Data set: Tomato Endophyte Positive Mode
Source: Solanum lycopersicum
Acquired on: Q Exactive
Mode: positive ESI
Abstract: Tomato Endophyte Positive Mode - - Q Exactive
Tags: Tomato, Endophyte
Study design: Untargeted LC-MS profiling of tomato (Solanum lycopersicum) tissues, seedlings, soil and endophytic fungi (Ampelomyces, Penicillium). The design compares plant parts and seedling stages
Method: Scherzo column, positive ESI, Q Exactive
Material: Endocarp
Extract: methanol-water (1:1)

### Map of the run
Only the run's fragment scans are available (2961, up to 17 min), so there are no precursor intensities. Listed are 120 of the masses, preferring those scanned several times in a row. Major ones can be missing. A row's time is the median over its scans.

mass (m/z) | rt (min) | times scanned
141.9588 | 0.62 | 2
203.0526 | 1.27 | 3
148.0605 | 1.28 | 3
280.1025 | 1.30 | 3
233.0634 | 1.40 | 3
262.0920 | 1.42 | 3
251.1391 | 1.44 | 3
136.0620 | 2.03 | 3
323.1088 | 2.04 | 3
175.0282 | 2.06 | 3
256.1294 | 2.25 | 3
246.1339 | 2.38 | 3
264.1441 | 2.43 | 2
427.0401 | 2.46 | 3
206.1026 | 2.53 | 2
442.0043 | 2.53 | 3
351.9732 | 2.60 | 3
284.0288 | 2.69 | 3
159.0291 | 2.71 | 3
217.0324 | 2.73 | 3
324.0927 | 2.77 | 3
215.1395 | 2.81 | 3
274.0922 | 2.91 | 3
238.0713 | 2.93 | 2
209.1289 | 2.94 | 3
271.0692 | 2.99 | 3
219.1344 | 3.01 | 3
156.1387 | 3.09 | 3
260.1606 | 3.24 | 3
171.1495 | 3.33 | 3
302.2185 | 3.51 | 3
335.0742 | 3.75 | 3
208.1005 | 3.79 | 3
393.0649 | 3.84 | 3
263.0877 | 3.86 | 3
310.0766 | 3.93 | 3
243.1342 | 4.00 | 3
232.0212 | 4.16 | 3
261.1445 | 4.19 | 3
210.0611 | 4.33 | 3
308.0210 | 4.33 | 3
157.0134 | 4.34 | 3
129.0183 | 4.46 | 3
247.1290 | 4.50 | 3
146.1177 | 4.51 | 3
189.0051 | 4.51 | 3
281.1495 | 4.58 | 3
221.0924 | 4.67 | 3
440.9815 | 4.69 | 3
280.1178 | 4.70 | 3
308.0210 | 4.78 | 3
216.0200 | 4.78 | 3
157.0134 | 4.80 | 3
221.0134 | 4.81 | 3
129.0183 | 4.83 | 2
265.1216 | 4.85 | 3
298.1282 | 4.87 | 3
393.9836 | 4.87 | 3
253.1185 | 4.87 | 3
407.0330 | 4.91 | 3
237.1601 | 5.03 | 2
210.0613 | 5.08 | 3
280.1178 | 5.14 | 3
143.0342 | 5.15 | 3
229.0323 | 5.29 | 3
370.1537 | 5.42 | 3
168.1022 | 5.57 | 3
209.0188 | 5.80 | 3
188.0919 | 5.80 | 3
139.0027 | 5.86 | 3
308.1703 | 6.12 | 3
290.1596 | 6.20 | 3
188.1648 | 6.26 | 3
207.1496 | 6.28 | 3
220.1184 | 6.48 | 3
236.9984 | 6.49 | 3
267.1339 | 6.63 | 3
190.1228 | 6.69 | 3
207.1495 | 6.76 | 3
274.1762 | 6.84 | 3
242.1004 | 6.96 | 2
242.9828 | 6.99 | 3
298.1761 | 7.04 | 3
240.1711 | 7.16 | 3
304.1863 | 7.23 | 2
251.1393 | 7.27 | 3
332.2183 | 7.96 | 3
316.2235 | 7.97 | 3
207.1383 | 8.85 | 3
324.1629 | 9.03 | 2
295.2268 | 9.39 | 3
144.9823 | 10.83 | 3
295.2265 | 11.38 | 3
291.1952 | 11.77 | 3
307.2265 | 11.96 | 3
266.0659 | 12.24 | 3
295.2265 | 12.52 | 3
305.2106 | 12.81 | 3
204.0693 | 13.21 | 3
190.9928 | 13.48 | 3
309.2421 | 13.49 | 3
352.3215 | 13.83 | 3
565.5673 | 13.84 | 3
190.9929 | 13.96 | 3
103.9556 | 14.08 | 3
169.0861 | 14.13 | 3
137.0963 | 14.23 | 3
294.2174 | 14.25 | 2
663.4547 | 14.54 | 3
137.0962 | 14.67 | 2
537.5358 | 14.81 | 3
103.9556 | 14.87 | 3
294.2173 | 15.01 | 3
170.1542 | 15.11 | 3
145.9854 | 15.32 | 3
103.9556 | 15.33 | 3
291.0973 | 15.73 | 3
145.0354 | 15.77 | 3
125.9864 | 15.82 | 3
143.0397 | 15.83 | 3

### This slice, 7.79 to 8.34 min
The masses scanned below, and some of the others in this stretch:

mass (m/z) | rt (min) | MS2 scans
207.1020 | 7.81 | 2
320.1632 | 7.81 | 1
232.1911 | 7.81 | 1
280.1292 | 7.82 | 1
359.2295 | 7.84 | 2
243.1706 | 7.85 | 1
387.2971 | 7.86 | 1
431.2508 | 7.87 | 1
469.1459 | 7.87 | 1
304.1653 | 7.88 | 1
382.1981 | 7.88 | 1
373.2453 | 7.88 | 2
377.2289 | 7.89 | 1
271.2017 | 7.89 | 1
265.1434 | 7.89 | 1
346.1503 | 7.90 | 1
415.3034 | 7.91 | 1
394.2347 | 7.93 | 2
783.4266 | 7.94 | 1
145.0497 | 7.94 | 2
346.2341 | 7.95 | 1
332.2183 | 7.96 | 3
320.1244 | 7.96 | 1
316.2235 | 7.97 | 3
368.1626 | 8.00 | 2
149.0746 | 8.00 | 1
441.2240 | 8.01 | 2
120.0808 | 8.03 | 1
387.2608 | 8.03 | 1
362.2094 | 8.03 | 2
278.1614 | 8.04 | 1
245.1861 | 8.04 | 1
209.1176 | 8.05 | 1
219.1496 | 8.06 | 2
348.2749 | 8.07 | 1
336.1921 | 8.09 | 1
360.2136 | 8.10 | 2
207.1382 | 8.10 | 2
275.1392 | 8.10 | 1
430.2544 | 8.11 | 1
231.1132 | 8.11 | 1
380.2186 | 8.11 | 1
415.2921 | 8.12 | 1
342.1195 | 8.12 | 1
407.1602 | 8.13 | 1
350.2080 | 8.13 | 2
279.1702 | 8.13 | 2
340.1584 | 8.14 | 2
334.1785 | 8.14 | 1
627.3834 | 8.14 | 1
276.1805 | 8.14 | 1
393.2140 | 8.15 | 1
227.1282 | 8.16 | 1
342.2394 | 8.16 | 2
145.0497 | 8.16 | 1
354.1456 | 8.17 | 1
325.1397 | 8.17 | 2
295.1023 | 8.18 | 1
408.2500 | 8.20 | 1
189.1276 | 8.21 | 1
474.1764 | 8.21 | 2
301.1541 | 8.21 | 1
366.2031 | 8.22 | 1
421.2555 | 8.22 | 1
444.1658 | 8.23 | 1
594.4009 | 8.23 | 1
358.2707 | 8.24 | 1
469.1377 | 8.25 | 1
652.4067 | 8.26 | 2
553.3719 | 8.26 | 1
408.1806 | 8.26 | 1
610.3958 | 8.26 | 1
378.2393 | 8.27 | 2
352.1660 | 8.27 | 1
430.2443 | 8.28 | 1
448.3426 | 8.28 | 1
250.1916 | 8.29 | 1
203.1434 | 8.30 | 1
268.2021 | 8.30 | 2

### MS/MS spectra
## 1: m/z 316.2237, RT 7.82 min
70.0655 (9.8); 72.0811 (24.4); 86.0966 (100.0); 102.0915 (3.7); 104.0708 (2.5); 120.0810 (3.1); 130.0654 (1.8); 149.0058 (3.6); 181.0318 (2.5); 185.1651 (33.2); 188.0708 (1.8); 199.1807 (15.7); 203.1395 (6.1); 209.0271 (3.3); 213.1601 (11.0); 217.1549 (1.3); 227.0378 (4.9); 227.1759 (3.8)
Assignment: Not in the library, but it fragments like H-Leu-Ile-OH (CCC(C)C(NC(=O)C(N)CC(C)C)C(=O)O) offset by +71.0371 = +C3H5NO. Likely C15H29N3O4, observed as [M+H]+. The link is tentative.
Peak formulas, by exact mass: m/z 217.1549 C10H21N2O3+ (loss of C5H9NO); m/z 203.1395 C9H19N2O3+; m/z 199.1807 C11H23N2O+; m/z 185.1651 C10H21N2O+; m/z 120.0810 C8H10N+; m/z 86.0966 C5H12N+; m/z 72.0811 C4H10N+; m/z 70.0655 C4H8N+

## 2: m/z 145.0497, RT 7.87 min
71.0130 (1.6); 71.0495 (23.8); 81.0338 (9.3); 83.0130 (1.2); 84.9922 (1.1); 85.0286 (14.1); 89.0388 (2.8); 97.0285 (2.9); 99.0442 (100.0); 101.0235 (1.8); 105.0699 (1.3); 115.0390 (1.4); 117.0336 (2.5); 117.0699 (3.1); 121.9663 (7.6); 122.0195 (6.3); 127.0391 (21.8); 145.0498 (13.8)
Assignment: Ion formula C6H9O4+; adduct and structure open.
Peak formulas, by exact mass: m/z 145.0498 C6H9O4+ precursor; m/z 127.0391 C6H7O3+ (loss of H2O); m/z 99.0442 C5H7O2+ (loss of CH2O2); m/z 85.0286 C4H5O2+ (loss of C2H4O2); m/z 81.0338 C5H5O+ (loss of CH2O2 + H2O); m/z 71.0495 C4H7O+ (loss of C2H2O3)

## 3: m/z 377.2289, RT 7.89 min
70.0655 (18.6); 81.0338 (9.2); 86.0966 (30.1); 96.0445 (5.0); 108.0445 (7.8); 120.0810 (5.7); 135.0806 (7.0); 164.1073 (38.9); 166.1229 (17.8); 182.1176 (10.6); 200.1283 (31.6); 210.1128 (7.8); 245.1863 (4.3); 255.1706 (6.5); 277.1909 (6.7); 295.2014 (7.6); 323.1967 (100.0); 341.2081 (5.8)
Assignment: Ion C17H33N2O7+, likely [M+H]+ of C17H32N2O7; structure open.
Peak formulas, by exact mass: m/z 341.2081 C17H29N2O5+ (loss of 2 H2O); m/z 323.1967 C17H27N2O4+ (loss of 3 H2O); m/z 295.2014 C16H27N2O3+; m/z 277.1909 C16H25N2O2+; m/z 255.1706 C13H23N2O3+; m/z 245.1863 C12H25N2O3+; m/z 200.1283 C10H18NO3+; m/z 182.1176 C10H16NO2+; m/z 166.1229 C10H16NO+; m/z 164.1073 C10H14NO+; m/z 135.0806 C9H11O+; m/z 120.0810 C8H10N+; m/z 108.0445 C6H6NO+; m/z 96.0445 C5H6NO+; m/z 86.0966 C5H12N+; m/z 81.0338 C5H5O+; m/z 70.0655 C4H8N+

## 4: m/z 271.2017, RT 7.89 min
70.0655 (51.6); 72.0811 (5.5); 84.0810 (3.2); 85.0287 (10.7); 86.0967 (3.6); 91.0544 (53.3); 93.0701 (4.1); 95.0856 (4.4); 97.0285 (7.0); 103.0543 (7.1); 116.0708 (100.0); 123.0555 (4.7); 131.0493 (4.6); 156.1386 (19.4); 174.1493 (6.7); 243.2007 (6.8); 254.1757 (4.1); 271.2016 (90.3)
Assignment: Ion C14H27N2O3+, likely [M+H]+ of C14H26N2O3; structure open. Class: Carboxylic acids and derivatives.
Peak formulas, by exact mass: m/z 271.2016 C14H27N2O3+ precursor; m/z 254.1757 C14H24NO3+ (loss of NH3); m/z 174.1493 C9H20NO2+ (loss of C5H7NO); m/z 156.1386 C9H18NO+; m/z 131.0493 C9H7O+; m/z 123.0555 C6H7N2O+; m/z 116.0708 C5H10NO2+; m/z 103.0543 C8H7+; m/z 97.0285 C5H5O2+; m/z 95.0856 C7H11+; m/z 93.0701 C7H9+; m/z 91.0544 C7H7+; m/z 85.0287 C4H5O2+; m/z 72.0811 C4H10N+; m/z 70.0655 C4H8N+
Structure candidates for C14H26N2O3 [M+H]+, most likely first: NCCCCCCCCC(=O)N1CCCC1C(=O)O (in silico) (0.17); C=CCC(NC(=O)CCC(CCN)C(C)C)C(=O)O (0.03); not listed (0.80)

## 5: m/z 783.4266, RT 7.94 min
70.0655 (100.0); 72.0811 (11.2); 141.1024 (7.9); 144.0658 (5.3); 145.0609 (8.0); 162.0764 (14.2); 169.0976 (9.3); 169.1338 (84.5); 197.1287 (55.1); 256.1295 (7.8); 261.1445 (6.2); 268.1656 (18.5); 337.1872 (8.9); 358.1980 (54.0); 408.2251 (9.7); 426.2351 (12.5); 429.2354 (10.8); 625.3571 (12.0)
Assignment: Ion C35H59N8O12+, likely [M+H]+ of C35H58N8O12; structure open.
Peak formulas, by exact mass: m/z 268.1656 C13H22N3O3+; m/z 261.1445 C11H21N2O5+; m/z 256.1295 C11H18N3O4+; m/z 197.1287 C10H17N2O2+; m/z 169.1338 C9H17N2O+; m/z 169.0976 C8H13N2O2+; m/z 162.0764 C6H12NO4+; m/z 145.0609 C5H9N2O3+; m/z 144.0658 C6H10NO3+; m/z 141.1024 C7H13N2O+; m/z 72.0811 C4H10N+; m/z 70.0655 C4H8N+

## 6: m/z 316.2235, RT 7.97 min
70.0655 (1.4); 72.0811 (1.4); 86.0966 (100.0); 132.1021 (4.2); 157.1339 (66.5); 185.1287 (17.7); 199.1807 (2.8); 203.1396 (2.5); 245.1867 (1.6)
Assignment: Ion C15H30N3O4+, likely [M+H]+ of C15H29N3O4; structure open.
Peak formulas, by exact mass: m/z 185.1287 C9H17N2O2+; m/z 157.1339 C8H17N2O+; m/z 132.1021 C6H14NO2+; m/z 86.0966 C5H12N+
Structure candidates for C15H29N3O4 [M+H]+, most likely first: Ala-Ile-Ile, CCC(C)C(NC(=O)C(NC(=O)C(C)N)C(C)CC)C(=O)O (0.08); Ala-Ile-Leu, CCC(C)C(NC(=O)C(C)N)C(=O)NC(CC(C)C)C(=O)O (0.06); Ala-Leu-Ile, CCC(C)C(NC(=O)C(CC(C)C)NC(=O)C(C)N)C(=O)O (0.05); Ala-Leu-Leu, CC(C)CC(NC(=O)C(CC(C)C)NC(=O)C(C)N)C(=O)O (0.03); not listed (0.78)

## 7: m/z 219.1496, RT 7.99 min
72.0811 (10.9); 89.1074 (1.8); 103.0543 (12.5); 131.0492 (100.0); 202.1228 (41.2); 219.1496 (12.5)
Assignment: Ion formula C13H19N2O+; adduct and structure open.
Peak formulas, by exact mass: m/z 219.1496 C13H19N2O+ precursor; m/z 202.1228 C13H16NO+ (loss of NH3); m/z 131.0492 C9H7O+ (loss of C4H12N2); m/z 103.0543 C8H7+; m/z 72.0811 C4H10N+

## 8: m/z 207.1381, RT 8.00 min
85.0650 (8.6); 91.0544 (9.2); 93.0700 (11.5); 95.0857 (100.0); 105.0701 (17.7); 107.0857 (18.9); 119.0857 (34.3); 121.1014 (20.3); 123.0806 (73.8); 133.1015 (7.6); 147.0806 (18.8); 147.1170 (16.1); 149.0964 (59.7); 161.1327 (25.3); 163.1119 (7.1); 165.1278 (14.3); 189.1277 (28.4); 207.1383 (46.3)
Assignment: Ion formula C13H19O2+; adduct and structure open.
Peak formulas, by exact mass: m/z 207.1383 C13H19O2+ precursor; m/z 189.1277 C13H17O+ (loss of H2O); m/z 165.1278 C11H17O+ (loss of C2H2O); m/z 163.1119 C11H15O+ (loss of C2H4O); m/z 161.1327 C12H17+ (loss of CH2O2); m/z 149.0964 C10H13O+ (loss of C3H6O); m/z 147.1170 C11H15+ (loss of C2H4O2); m/z 147.0806 C10H11O+ (loss of C3H8O); m/z 133.1015 C10H13+ (loss of C3H6O2); m/z 123.0806 C8H11O+ (loss of C5H8O); m/z 121.1014 C9H13+ (loss of C4H6O2); m/z 119.0857 C9H11+ (loss of C4H8O2); m/z 107.0857 C8H11+; m/z 105.0701 C8H9+; m/z 95.0857 C7H11+; m/z 93.0700 C7H9+; m/z 91.0544 C7H7+; m/z 85.0650 C5H9O+
Structure candidates for C13H18O2 [M+H]+, most likely first: 4-Oxo-b-ionone, CC(=O)C=CC1=C(C)C(=O)CCC1(C)C (0.08); 3,5,5-trimethyl-4-[(E)-3-oxobut-1-enyl]cyclohex-2-en-1-one, CC(=O)C=CC1C(C)=CC(=O)CC1(C)C (0.05); not listed (0.87)

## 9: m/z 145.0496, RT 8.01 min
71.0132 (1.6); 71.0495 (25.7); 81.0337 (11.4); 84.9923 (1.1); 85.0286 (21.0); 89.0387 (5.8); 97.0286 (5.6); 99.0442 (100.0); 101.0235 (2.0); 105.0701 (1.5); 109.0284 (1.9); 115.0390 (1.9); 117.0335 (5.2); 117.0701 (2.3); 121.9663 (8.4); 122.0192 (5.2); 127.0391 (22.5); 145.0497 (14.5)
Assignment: Ion formula C6H9O4+; adduct and structure open.
Peak formulas, by exact mass: m/z 145.0497 C6H9O4+ precursor; m/z 127.0391 C6H7O3+ (loss of H2O); m/z 99.0442 C5H7O2+ (loss of CH2O2); m/z 97.0286 C5H5O2+ (loss of CH4O2); m/z 85.0286 C4H5O2+ (loss of C2H4O2); m/z 81.0337 C5H5O+ (loss of CH2O2 + H2O); m/z 71.0495 C4H7O+ (loss of C2H2O3)

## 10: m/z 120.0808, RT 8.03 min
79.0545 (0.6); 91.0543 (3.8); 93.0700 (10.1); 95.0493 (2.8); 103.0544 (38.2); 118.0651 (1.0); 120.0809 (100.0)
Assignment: Ion formula C8H10N+; adduct and structure open. May be an in-source fragment.
Peak formulas, by exact mass: m/z 120.0809 C8H10N+ precursor; m/z 103.0544 C8H7+ (loss of NH3); m/z 93.0700 C7H9+ (loss of HCN); m/z 91.0543 C7H7+ (loss of CH3N)

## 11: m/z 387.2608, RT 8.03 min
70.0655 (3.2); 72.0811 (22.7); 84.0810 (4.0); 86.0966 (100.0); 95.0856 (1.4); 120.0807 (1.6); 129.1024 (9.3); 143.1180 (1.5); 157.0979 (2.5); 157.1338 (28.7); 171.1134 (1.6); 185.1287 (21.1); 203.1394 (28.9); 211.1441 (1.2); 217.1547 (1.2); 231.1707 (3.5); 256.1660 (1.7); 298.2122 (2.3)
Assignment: Ion C18H35N4O5+, likely [M+H]+ of C18H34N4O5; structure open. Class: Polypeptides.
Peak formulas, by exact mass: m/z 203.1394 C9H19N2O3+; m/z 185.1287 C9H17N2O2+; m/z 157.1338 C8H17N2O+; m/z 129.1024 C6H13N2O+; m/z 86.0966 C5H12N+; m/z 84.0810 C5H10N+; m/z 72.0811 C4H10N+
Structure candidates for C18H34N4O5 [M+H]+, most likely first: CCC(C)C(N)C(=O)NC(C)C(=O)NC(C)C(=O)NC(C(=O)O)C(C)CC (0.05); CC(C)CC(N)C(=O)NC(C)C(=O)NC(C)C(=O)NC(CC(C)C)C(=O)O (in silico) (0.04); CC(C)CC(NC(=O)C(C)NC(=O)C(CC(C)C)NC(=O)C(C)N)C(=O)O (0.04); not listed (0.87)

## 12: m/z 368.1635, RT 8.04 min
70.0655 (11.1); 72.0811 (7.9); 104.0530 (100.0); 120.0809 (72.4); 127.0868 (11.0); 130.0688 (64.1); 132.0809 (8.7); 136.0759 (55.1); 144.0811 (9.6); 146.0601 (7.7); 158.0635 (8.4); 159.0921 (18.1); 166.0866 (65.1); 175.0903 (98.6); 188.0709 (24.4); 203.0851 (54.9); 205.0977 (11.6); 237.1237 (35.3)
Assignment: Likely Met-Ala-Phe, CSCCC(N)C(=O)NC(C)C(=O)NC(Cc1ccccc1)C(=O)O or a close isomer (C17H25N3O4S, [M+H]+). Class: Polypeptides.
Peak formulas, by exact mass: m/z 237.1237 C12H17N2O3+; m/z 205.0977 C11H13N2O2+; m/z 188.0709 C11H10NO2+; m/z 175.0903 C7H15N2OS+; m/z 166.0866 C9H12NO2+; m/z 159.0921 C10H11N2+; m/z 158.0635 C7H12NOS+; m/z 146.0601 C9H8NO+; m/z 144.0811 C10H10N+; m/z 136.0759 C8H10NO+; m/z 132.0809 C9H10N+; m/z 130.0688 C6H12NS+; m/z 127.0868 C6H11N2O+; m/z 120.0809 C8H10N+; m/z 104.0530 C4H10NS+; m/z 72.0811 C4H10N+; m/z 70.0655 C4H8N+

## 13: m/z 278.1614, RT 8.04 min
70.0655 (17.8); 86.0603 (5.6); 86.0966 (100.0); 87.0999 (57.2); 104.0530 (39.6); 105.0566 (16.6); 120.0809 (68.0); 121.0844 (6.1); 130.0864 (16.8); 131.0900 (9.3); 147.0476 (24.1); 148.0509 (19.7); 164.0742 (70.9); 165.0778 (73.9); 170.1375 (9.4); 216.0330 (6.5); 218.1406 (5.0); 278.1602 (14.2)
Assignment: Ion C12H25N2O3S+, likely [M+H]+ of C12H24N2O3S; structure open. The selected precursor is its M+1 isotope peak.

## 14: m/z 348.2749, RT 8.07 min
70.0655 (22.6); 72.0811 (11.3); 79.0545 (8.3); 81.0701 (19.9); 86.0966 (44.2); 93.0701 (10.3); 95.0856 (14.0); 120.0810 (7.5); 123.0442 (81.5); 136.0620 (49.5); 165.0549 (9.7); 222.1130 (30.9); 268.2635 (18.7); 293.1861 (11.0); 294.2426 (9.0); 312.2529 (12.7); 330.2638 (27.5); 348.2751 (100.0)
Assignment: Ion C18H38NO5+, likely [M+H]+ of C18H37NO5; structure open.
Peak formulas, by exact mass: m/z 348.2751 C18H38NO5+ precursor; m/z 330.2638 C18H36NO4+ (loss of H2O); m/z 312.2529 C18H34NO3+ (loss of 2 H2O); m/z 294.2426 C18H32NO2+ (loss of 3 H2O); m/z 268.2635 C17H34NO+ (loss of CH4O4); m/z 123.0442 C7H7O2+; m/z 120.0810 C8H10N+; m/z 95.0856 C7H11+; m/z 93.0701 C7H9+; m/z 86.0966 C5H12N+; m/z 81.0701 C6H9+; m/z 79.0545 C6H7+; m/z 72.0811 C4H10N+; m/z 70.0655 C4H8N+

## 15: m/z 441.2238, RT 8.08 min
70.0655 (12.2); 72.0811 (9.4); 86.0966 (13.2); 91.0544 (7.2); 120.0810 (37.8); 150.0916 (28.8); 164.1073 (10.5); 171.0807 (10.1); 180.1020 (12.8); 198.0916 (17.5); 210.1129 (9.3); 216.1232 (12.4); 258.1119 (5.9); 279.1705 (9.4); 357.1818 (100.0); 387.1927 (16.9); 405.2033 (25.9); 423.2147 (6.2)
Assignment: Ion C21H33N2O8+, likely [M+H]+ of C21H32N2O8; structure open.
Peak formulas, by exact mass: m/z 423.2147 C21H31N2O7+ (loss of H2O); m/z 405.2033 C21H29N2O6+ (loss of 2 H2O); m/z 387.1927 C21H27N2O5+ (loss of 3 H2O); m/z 357.1818 C20H25N2O4+; m/z 279.1705 C15H23N2O3+; m/z 216.1232 C10H18NO4+; m/z 210.1129 C11H16NO3+; m/z 198.0916 C13H12NO+; m/z 180.1020 C10H14NO2+; m/z 171.0807 C12H11O+; m/z 164.1073 C10H14NO+; m/z 150.0916 C9H12NO+; m/z 120.0810 C8H10N+; m/z 91.0544 C7H7+; m/z 86.0966 C5H12N+; m/z 72.0811 C4H10N+; m/z 70.0655 C4H8N+
Structure candidates for C21H32N2O8 [M+H]+, most likely first: COC(=O)C(Cc1ccccc1)NC(=O)C(NCC(=O)C(O)C(O)C(O)CO)C(C)C (in silico) (0.11); COC(=O)C(Cc1ccccc1)NC(=O)C(NCC1(O)OCC(O)C(O)C1O)C(C)C (in silico) (0.06); not listed (0.83)

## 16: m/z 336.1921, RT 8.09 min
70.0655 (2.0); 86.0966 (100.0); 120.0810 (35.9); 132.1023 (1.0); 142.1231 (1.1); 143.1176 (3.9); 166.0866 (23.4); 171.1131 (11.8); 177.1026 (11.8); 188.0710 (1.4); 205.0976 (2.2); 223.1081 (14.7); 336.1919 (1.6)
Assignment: [M+H]+ of C17H25N3O4; a weak lead is Ile-Gly-Phe, CCC(C)C(N)C(=O)NCC(=O)NC(Cc1ccccc1)C(=O)O or something close to it.
Peak formulas, by exact mass: m/z 336.1919 C17H26N3O4+ precursor; m/z 223.1081 C11H15N2O3+; m/z 177.1026 C10H13N2O+; m/z 171.1131 C8H15N2O2+; m/z 166.0866 C9H12NO2+; m/z 120.0810 C8H10N+; m/z 86.0966 C5H12N+

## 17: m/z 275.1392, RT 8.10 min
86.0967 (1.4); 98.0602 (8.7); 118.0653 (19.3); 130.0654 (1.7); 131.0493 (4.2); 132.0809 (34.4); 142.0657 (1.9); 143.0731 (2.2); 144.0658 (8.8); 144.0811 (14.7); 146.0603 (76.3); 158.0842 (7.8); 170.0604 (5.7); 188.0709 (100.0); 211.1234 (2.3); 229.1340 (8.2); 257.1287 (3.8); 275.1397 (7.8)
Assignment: [M+H]+ of C15H18N2O3; a weak lead is 3-(1H-indol-3-yl)-2-(2-methylpropanamido)propanoic acid, CC(C)C(=O)NC(Cc1c[nH]c2ccccc12)C(=O)O or something close to it.
Peak formulas, by exact mass: m/z 275.1397 C15H19N2O3+ precursor; m/z 229.1340 C14H17N2O+ (loss of CH2O2); m/z 188.0709 C11H10NO2+ (loss of C4H9NO); m/z 170.0604 C11H8NO+; m/z 146.0603 C9H8NO+; m/z 144.0811 C10H10N+; m/z 144.0658 C6H10NO3+; m/z 132.0809 C9H10N+; m/z 131.0493 C9H7O+; m/z 118.0653 C8H8N+; m/z 98.0602 C5H8NO+

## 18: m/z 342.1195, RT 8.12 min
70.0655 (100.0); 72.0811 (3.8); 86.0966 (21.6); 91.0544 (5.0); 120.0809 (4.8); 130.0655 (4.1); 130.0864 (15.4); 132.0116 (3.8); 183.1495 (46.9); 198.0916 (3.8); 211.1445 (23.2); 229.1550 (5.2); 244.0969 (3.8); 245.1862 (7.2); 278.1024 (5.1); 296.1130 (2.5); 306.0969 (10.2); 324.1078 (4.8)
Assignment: Ion C15H20NO8+, likely [M+H]+ of C15H19NO8; structure open.
Peak formulas, by exact mass: m/z 324.1078 C15H18NO7+ (loss of H2O); m/z 306.0969 C15H16NO6+ (loss of 2 H2O); m/z 278.1024 C14H16NO5+ (loss of CH2O2 + H2O); m/z 130.0864 C6H12NO2+; m/z 130.0655 C9H8N+; m/z 120.0809 C8H10N+; m/z 91.0544 C7H7+; m/z 86.0966 C5H12N+; m/z 70.0655 C4H8N+
Structure candidates for C15H19NO8 [M+H]+, most likely first: O=C(O)C(Cc1ccccc1)NC(=O)C1OC(O)C(O)C(O)C1O (in silico) (0.17); O=C(O)C(Cc1ccccc1)NCC(=O)C(O)C(O)C(O)C(=O)O (0.04); not listed (0.79)

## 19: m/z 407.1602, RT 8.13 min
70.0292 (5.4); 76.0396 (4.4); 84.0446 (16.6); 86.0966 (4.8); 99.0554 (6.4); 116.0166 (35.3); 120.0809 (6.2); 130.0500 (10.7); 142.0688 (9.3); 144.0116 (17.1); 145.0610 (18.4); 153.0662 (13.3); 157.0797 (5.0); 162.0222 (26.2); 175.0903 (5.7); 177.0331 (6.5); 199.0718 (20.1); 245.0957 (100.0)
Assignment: Tentative composition C15H27N4O7S+.
Peak formulas, by exact mass: m/z 245.0957 C10H17N2O3S+; m/z 199.0718 C8H11N2O4+; m/z 175.0903 C7H15N2OS+; m/z 162.0222 C5H8NO3S+; m/z 157.0797 C7H13N2S+; m/z 153.0662 C7H9N2O2+; m/z 145.0610 C5H9N2O3+; m/z 144.0116 C5H6NO2S+; m/z 142.0688 C7H12NS+; m/z 130.0500 C5H8NO3+; m/z 120.0809 C8H10N+; m/z 116.0166 C4H6NOS+; m/z 99.0554 C4H7N2O+; m/z 86.0966 C5H12N+; m/z 84.0446 C4H6NO+; m/z 76.0396 C2H6NO2+; m/z 70.0292 C3H4NO+

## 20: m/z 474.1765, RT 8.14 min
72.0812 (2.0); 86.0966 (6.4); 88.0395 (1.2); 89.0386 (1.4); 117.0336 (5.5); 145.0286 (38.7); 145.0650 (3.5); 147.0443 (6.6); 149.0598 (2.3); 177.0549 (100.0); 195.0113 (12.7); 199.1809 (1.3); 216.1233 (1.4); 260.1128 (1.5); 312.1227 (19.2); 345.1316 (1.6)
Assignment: Ion C24H28NO9+, likely [M+H]+ of C24H27NO9; structure open.
Peak formulas, by exact mass: m/z 312.1227 C18H18NO4+; m/z 177.0549 C10H9O3+; m/z 147.0443 C9H7O2+; m/z 145.0286 C9H5O2+; m/z 117.0336 C8H5O+; m/z 86.0966 C5H12N+

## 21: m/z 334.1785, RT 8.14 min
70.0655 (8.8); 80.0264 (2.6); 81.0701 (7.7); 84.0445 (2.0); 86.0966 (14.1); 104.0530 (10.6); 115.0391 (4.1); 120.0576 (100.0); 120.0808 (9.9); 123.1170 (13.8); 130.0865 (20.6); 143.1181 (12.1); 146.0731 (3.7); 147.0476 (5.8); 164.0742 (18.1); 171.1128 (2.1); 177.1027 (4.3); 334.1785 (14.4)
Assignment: Ion C16H29ClNO4+, likely [M+H]+ of C16H28ClNO4; structure open.
Peak formulas, by exact mass: m/z 334.1785 C16H29ClNO4+ precursor; m/z 130.0865 C6H12NO2+; m/z 123.1170 C9H15+; m/z 120.0808 C8H10N+; m/z 120.0576 C5H11ClN+; m/z 115.0391 C5H7O3+; m/z 86.0966 C5H12N+; m/z 81.0701 C6H9+; m/z 70.0655 C4H8N+
Structure candidates for C16H28ClNO4 [M+H]+, most likely first: CC1(C)CC(OC(=O)CCCC(=O)O)CC(C)(C)N1CCCl (in silico) (0.13); not listed (0.87)

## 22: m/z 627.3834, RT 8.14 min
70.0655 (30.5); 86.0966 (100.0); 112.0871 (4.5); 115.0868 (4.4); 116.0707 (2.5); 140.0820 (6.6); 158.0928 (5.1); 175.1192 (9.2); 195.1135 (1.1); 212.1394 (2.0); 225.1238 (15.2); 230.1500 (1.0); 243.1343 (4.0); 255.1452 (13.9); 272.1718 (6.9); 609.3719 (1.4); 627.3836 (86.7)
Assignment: Tentative composition C28H51N8O8+.
Peak formulas, by exact mass: m/z 627.3836 C28H51N8O8+ precursor; m/z 272.1718 C11H22N5O3+; m/z 243.1343 C11H19N2O4+; m/z 225.1238 C11H17N2O3+; m/z 175.1192 C6H15N4O2+; m/z 158.0928 C6H12N3O2+; m/z 140.0820 C6H10N3O+; m/z 115.0868 C5H11N2O+; m/z 112.0871 C5H10N3+; m/z 86.0966 C5H12N+; m/z 70.0655 C4H8N+

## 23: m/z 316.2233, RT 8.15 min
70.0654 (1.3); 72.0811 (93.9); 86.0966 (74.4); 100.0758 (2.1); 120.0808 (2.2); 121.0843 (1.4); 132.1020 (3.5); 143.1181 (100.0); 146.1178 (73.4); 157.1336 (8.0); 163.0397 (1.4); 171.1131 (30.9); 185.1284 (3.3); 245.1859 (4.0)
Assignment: Ion C15H30N3O4+, likely [M+H]+ of C15H29N3O4; structure open.
Peak formulas, by exact mass: m/z 171.1131 C8H15N2O2+; m/z 157.1336 C8H17N2O+; m/z 146.1178 C7H16NO2+; m/z 143.1181 C7H15N2O+; m/z 86.0966 C5H12N+; m/z 72.0811 C4H10N+

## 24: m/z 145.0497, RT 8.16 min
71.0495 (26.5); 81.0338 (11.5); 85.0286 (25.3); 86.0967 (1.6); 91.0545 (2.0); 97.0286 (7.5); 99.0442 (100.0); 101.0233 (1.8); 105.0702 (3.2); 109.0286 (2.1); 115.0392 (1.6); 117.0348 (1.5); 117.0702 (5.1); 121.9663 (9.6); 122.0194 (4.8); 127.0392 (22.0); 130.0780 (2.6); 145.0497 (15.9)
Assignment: Ion formula C6H9O4+; adduct and structure open.
Peak formulas, by exact mass: m/z 145.0497 C6H9O4+ precursor; m/z 127.0392 C6H7O3+ (loss of H2O); m/z 99.0442 C5H7O2+ (loss of CH2O2); m/z 97.0286 C5H5O2+ (loss of CH4O2); m/z 85.0286 C4H5O2+ (loss of C2H4O2); m/z 81.0338 C5H5O+ (loss of CH2O2 + H2O); m/z 71.0495 C4H7O+ (loss of C2H2O3)

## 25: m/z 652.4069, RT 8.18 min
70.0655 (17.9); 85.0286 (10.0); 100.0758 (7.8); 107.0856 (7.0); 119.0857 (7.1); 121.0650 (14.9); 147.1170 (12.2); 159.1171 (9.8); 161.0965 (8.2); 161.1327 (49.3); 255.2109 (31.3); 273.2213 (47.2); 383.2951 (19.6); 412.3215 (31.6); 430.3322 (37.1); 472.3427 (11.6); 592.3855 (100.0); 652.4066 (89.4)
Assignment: Ion C35H58NO10+, likely [M+H]+ of C35H57NO10; structure open. Class: Steroids and steroid derivatives.
Peak formulas, by exact mass: m/z 652.4066 C35H58NO10+ precursor; m/z 592.3855 C33H54NO8+ (loss of C2H4O2); m/z 472.3427 C29H46NO4+; m/z 430.3322 C27H44NO3+; m/z 412.3215 C27H42NO2+; m/z 383.2951 C26H39O2+; m/z 273.2213 C19H29O+; m/z 255.2109 C19H27+; m/z 161.1327 C12H17+; m/z 161.0965 C11H13O+; m/z 159.1171 C12H15+; m/z 147.1170 C11H15+; m/z 121.0650 C8H9O+; m/z 119.0857 C9H11+; m/z 107.0856 C8H11+; m/z 100.0758 C5H10NO+; m/z 85.0286 C4H5O2+; m/z 70.0655 C4H8N+
Structure candidates for C35H57NO10 [M+H]+, most likely first: CC(=O)OC1CC(CO)CNC12OC1CC3C4CCC5CC(OC6OC(CO)C(O)C(O)C6O)CCC5(C)C4CCC3(C)C1C2C (in silico) (0.11); not listed (0.89)

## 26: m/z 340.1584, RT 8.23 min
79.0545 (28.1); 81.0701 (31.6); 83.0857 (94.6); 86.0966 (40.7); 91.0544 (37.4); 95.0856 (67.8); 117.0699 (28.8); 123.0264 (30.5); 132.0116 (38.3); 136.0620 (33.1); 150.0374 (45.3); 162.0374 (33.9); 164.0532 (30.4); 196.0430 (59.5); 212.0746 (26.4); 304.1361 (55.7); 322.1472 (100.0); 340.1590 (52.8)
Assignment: Tentative composition C17H26NO4S+.
Peak formulas, by exact mass: m/z 340.1590 C17H26NO4S+ precursor; m/z 322.1472 C17H24NO3S+ (loss of H2O); m/z 304.1361 C17H22NO2S+ (loss of 2 H2O); m/z 212.0746 C10H14NO2S+; m/z 196.0430 C9H10NO2S+; m/z 164.0532 C9H10NS+; m/z 162.0374 C9H8NS+; m/z 150.0374 C8H8NS+; m/z 132.0116 C4H6NO2S+; m/z 123.0264 C7H7S+; m/z 117.0699 C9H9+; m/z 95.0856 C7H11+; m/z 91.0544 C7H7+; m/z 86.0966 C5H12N+; m/z 83.0857 C6H11+; m/z 81.0701 C6H9+; m/z 79.0545 C6H7+

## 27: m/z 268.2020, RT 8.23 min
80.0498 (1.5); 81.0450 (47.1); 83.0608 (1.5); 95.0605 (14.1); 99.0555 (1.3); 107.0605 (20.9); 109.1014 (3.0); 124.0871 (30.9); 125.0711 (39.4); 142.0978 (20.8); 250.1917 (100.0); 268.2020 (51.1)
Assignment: [M+H]+ of C14H25N3O2; best candidate, uncertain: CCCCCCCC(=O)NC(CO)Cc1cnc[nH]1. Class: Fatty Acyls.
Peak formulas, by exact mass: m/z 268.2020 C14H26N3O2+ precursor; m/z 250.1917 C14H24N3O+ (loss of H2O); m/z 142.0978 C6H12N3O+; m/z 125.0711 C6H9N2O+; m/z 124.0871 C6H10N3+; m/z 107.0605 C6H7N2+; m/z 95.0605 C5H7N2+; m/z 81.0450 C4H5N2+
Structure candidates for C14H25N3O2 [M+H]+, most likely first: CCCCCCCC(=O)NC(CO)Cc1cnc[nH]1 (0.64); not listed (0.36)

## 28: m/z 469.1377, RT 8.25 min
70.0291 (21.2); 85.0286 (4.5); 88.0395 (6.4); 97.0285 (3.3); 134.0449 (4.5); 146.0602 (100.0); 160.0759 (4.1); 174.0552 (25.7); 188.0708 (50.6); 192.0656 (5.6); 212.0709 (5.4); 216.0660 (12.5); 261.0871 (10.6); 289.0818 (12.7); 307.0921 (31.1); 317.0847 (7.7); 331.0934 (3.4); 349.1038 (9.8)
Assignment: Small ions: 88.0395 C3H6NO2+, 70.0291 C3H4NO+.

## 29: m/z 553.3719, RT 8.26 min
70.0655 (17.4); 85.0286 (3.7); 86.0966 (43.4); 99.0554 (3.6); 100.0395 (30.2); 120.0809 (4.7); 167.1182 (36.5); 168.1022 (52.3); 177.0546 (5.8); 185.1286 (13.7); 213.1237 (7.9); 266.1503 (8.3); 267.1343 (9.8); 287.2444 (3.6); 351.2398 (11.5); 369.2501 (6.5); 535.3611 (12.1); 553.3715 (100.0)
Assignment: Ion C27H49N6O6+, likely [M+H]+ of C27H48N6O6; structure open.
Peak formulas, by exact mass: m/z 553.3715 C27H49N6O6+ precursor; m/z 535.3611 C27H47N6O5+ (loss of H2O); m/z 369.2501 C18H33N4O4+; m/z 351.2398 C18H31N4O3+; m/z 287.2444 C14H31N4O2+; m/z 267.1343 C13H19N2O4+; m/z 266.1503 C13H20N3O3+; m/z 213.1237 C10H17N2O3+; m/z 185.1286 C9H17N2O2+; m/z 177.0546 C10H9O3+; m/z 168.1022 C9H14NO2+; m/z 167.1182 C9H15N2O+; m/z 120.0809 C8H10N+; m/z 100.0395 C4H6NO2+; m/z 99.0554 C4H7N2O+; m/z 86.0966 C5H12N+; m/z 85.0286 C4H5O2+; m/z 70.0655 C4H8N+

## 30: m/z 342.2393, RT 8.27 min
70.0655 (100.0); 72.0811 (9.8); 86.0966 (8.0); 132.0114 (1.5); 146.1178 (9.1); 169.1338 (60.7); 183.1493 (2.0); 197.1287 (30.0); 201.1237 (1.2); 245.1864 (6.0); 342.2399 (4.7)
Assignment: Ion C17H32N3O4+, likely [M+H]+ of C17H31N3O4; structure open.
Peak formulas, by exact mass: m/z 342.2399 C17H32N3O4+ precursor; m/z 245.1864 C12H25N2O3+ (loss of C5H7NO); m/z 197.1287 C10H17N2O2+; m/z 169.1338 C9H17N2O+; m/z 146.1178 C7H16NO2+; m/z 86.0966 C5H12N+; m/z 72.0811 C4H10N+; m/z 70.0655 C4H8N+
Structure candidates for C17H31N3O4 [M+H]+, most likely first: COC(=O)C(CC(C)C)NC(=O)C(NC(=O)C1CCCN1)C(C)C (in silico) (0.13); CCC(C)C(NC(=O)C(NC(=O)C1CCCN1)C(C)C)C(=O)OC (in silico) (0.11); not listed (0.76)

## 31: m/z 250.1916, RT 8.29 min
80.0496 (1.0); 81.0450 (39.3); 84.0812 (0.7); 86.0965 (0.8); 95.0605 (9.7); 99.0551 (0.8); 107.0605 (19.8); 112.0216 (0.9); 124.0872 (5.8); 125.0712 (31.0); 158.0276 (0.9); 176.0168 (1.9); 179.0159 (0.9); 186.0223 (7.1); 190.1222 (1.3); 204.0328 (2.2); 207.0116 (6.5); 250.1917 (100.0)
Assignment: Comes out with scan 27, and together they fit one molecule, C14H25N3O2, as [M+H]+ there and [M+H-H2O]+ here. That would make the ion C14H24N3O+.
Peak formulas, by exact mass: m/z 250.1917 C14H24N3O+ precursor; m/z 125.0712 C6H9N2O+; m/z 124.0872 C6H10N3+; m/z 107.0605 C6H7N2+; m/z 95.0605 C5H7N2+; m/z 81.0450 C4H5N2+

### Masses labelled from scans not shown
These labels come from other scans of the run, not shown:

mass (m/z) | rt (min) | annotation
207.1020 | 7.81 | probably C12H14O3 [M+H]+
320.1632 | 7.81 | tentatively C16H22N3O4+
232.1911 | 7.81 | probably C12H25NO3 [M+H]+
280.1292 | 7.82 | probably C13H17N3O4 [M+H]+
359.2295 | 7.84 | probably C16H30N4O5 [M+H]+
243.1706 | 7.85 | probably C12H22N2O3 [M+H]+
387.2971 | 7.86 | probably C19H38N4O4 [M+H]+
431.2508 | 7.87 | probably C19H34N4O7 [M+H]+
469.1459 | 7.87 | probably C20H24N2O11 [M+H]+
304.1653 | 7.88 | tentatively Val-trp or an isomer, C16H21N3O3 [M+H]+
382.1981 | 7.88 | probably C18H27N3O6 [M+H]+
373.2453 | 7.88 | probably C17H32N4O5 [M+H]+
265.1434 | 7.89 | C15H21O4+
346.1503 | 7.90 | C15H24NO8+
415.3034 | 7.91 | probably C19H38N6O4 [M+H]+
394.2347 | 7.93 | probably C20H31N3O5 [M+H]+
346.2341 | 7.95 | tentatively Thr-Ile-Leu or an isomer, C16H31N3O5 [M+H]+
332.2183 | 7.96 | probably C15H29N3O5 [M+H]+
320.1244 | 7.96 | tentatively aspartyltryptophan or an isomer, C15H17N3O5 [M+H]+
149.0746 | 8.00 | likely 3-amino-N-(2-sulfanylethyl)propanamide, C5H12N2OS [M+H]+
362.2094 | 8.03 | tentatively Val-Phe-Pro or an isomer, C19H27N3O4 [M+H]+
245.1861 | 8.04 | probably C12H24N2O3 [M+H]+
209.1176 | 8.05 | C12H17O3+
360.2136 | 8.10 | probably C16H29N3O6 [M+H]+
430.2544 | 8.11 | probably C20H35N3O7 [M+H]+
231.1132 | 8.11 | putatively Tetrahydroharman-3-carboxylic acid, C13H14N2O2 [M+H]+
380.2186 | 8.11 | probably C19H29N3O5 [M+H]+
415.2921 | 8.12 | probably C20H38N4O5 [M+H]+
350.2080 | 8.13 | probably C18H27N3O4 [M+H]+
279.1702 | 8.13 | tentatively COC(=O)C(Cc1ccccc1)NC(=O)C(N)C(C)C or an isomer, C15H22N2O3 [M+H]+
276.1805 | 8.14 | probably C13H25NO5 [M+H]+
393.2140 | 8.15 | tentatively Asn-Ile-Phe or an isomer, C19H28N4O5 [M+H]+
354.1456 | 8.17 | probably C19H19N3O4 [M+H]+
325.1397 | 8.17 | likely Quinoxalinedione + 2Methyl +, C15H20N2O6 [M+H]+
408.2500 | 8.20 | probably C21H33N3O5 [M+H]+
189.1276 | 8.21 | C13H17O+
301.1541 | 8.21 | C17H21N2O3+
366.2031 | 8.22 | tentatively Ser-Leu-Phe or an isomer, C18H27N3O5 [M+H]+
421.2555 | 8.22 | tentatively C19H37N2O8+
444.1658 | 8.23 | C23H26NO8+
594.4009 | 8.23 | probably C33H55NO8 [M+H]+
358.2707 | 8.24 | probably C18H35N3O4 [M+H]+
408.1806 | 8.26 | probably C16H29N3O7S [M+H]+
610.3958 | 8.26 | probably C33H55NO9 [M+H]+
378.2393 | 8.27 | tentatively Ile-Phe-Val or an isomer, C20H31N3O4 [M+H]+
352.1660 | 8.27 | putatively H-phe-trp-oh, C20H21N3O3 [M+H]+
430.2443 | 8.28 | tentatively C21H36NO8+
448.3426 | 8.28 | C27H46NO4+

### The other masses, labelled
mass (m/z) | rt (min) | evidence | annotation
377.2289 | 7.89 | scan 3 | probably C17H32N2O7 [M+H]+
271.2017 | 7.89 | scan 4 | probably C14H26N2O3 [M+H]+
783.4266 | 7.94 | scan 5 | probably C35H58N8O12 [M+H]+
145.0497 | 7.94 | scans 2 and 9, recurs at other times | C6H9O4+ (perhaps background, or a peak's tail)
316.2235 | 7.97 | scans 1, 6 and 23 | probably C15H29N3O4 [M+H]+
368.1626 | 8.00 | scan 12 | likely Met-Ala-Phe or an isomer, C17H25N3O4S [M+H]+
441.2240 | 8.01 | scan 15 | probably C21H32N2O8 [M+H]+
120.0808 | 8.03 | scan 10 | C8H10N+
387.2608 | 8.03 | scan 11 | probably C18H34N4O5 [M+H]+
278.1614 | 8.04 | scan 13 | perhaps an isotope peak of C12H25N2O3S+
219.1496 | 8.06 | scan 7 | C13H19N2O+
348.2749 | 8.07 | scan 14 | probably C18H37NO5 [M+H]+
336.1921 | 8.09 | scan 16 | tentatively Ile-Gly-Phe or an isomer, C17H25N3O4 [M+H]+
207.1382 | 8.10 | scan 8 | C13H19O2+
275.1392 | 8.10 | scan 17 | tentatively 3-(1H-indol-3-yl)-2-(2-methylpropanamido)propanoic acid or an isomer, C15H18N2O3 [M+H]+
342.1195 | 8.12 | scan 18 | probably C15H19NO8 [M+H]+
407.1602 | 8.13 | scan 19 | tentatively C15H27N4O7S+
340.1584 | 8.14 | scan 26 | tentatively C17H26NO4S+
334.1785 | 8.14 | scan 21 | probably C16H28ClNO4 [M+H]+
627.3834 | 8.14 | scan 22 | tentatively C28H51N8O8+
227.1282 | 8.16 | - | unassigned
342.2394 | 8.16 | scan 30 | probably C17H31N3O4 [M+H]+
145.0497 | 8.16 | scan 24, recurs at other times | C6H9O4+ (perhaps background, or a peak's tail)
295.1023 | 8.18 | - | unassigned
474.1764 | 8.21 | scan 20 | probably C24H27NO9 [M+H]+
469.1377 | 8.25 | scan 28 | unassigned
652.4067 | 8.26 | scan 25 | probably C35H57NO10 [M+H]+
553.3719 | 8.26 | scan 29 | probably C27H48N6O6 [M+H]+
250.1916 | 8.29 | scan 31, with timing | probably [M+H-H2O]+ of the molecule that gives 268.2021 (tentatively CCCCCCCC(=O)NC(CO)Cc1cnc[nH]1)
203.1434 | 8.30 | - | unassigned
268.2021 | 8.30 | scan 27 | tentatively CCCCCCCC(=O)NC(CO)Cc1cnc[nH]1, C14H25N3O2 [M+H]+

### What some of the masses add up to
- At 8.30 min, 2 masses probably come from one molecule, tentatively CCCCCCCC(=O)NC(CO)Cc1cnc[nH]1 (C14H25N3O2): 268.2021 [M+H]+ and 250.1916 [M+H-H2O]+.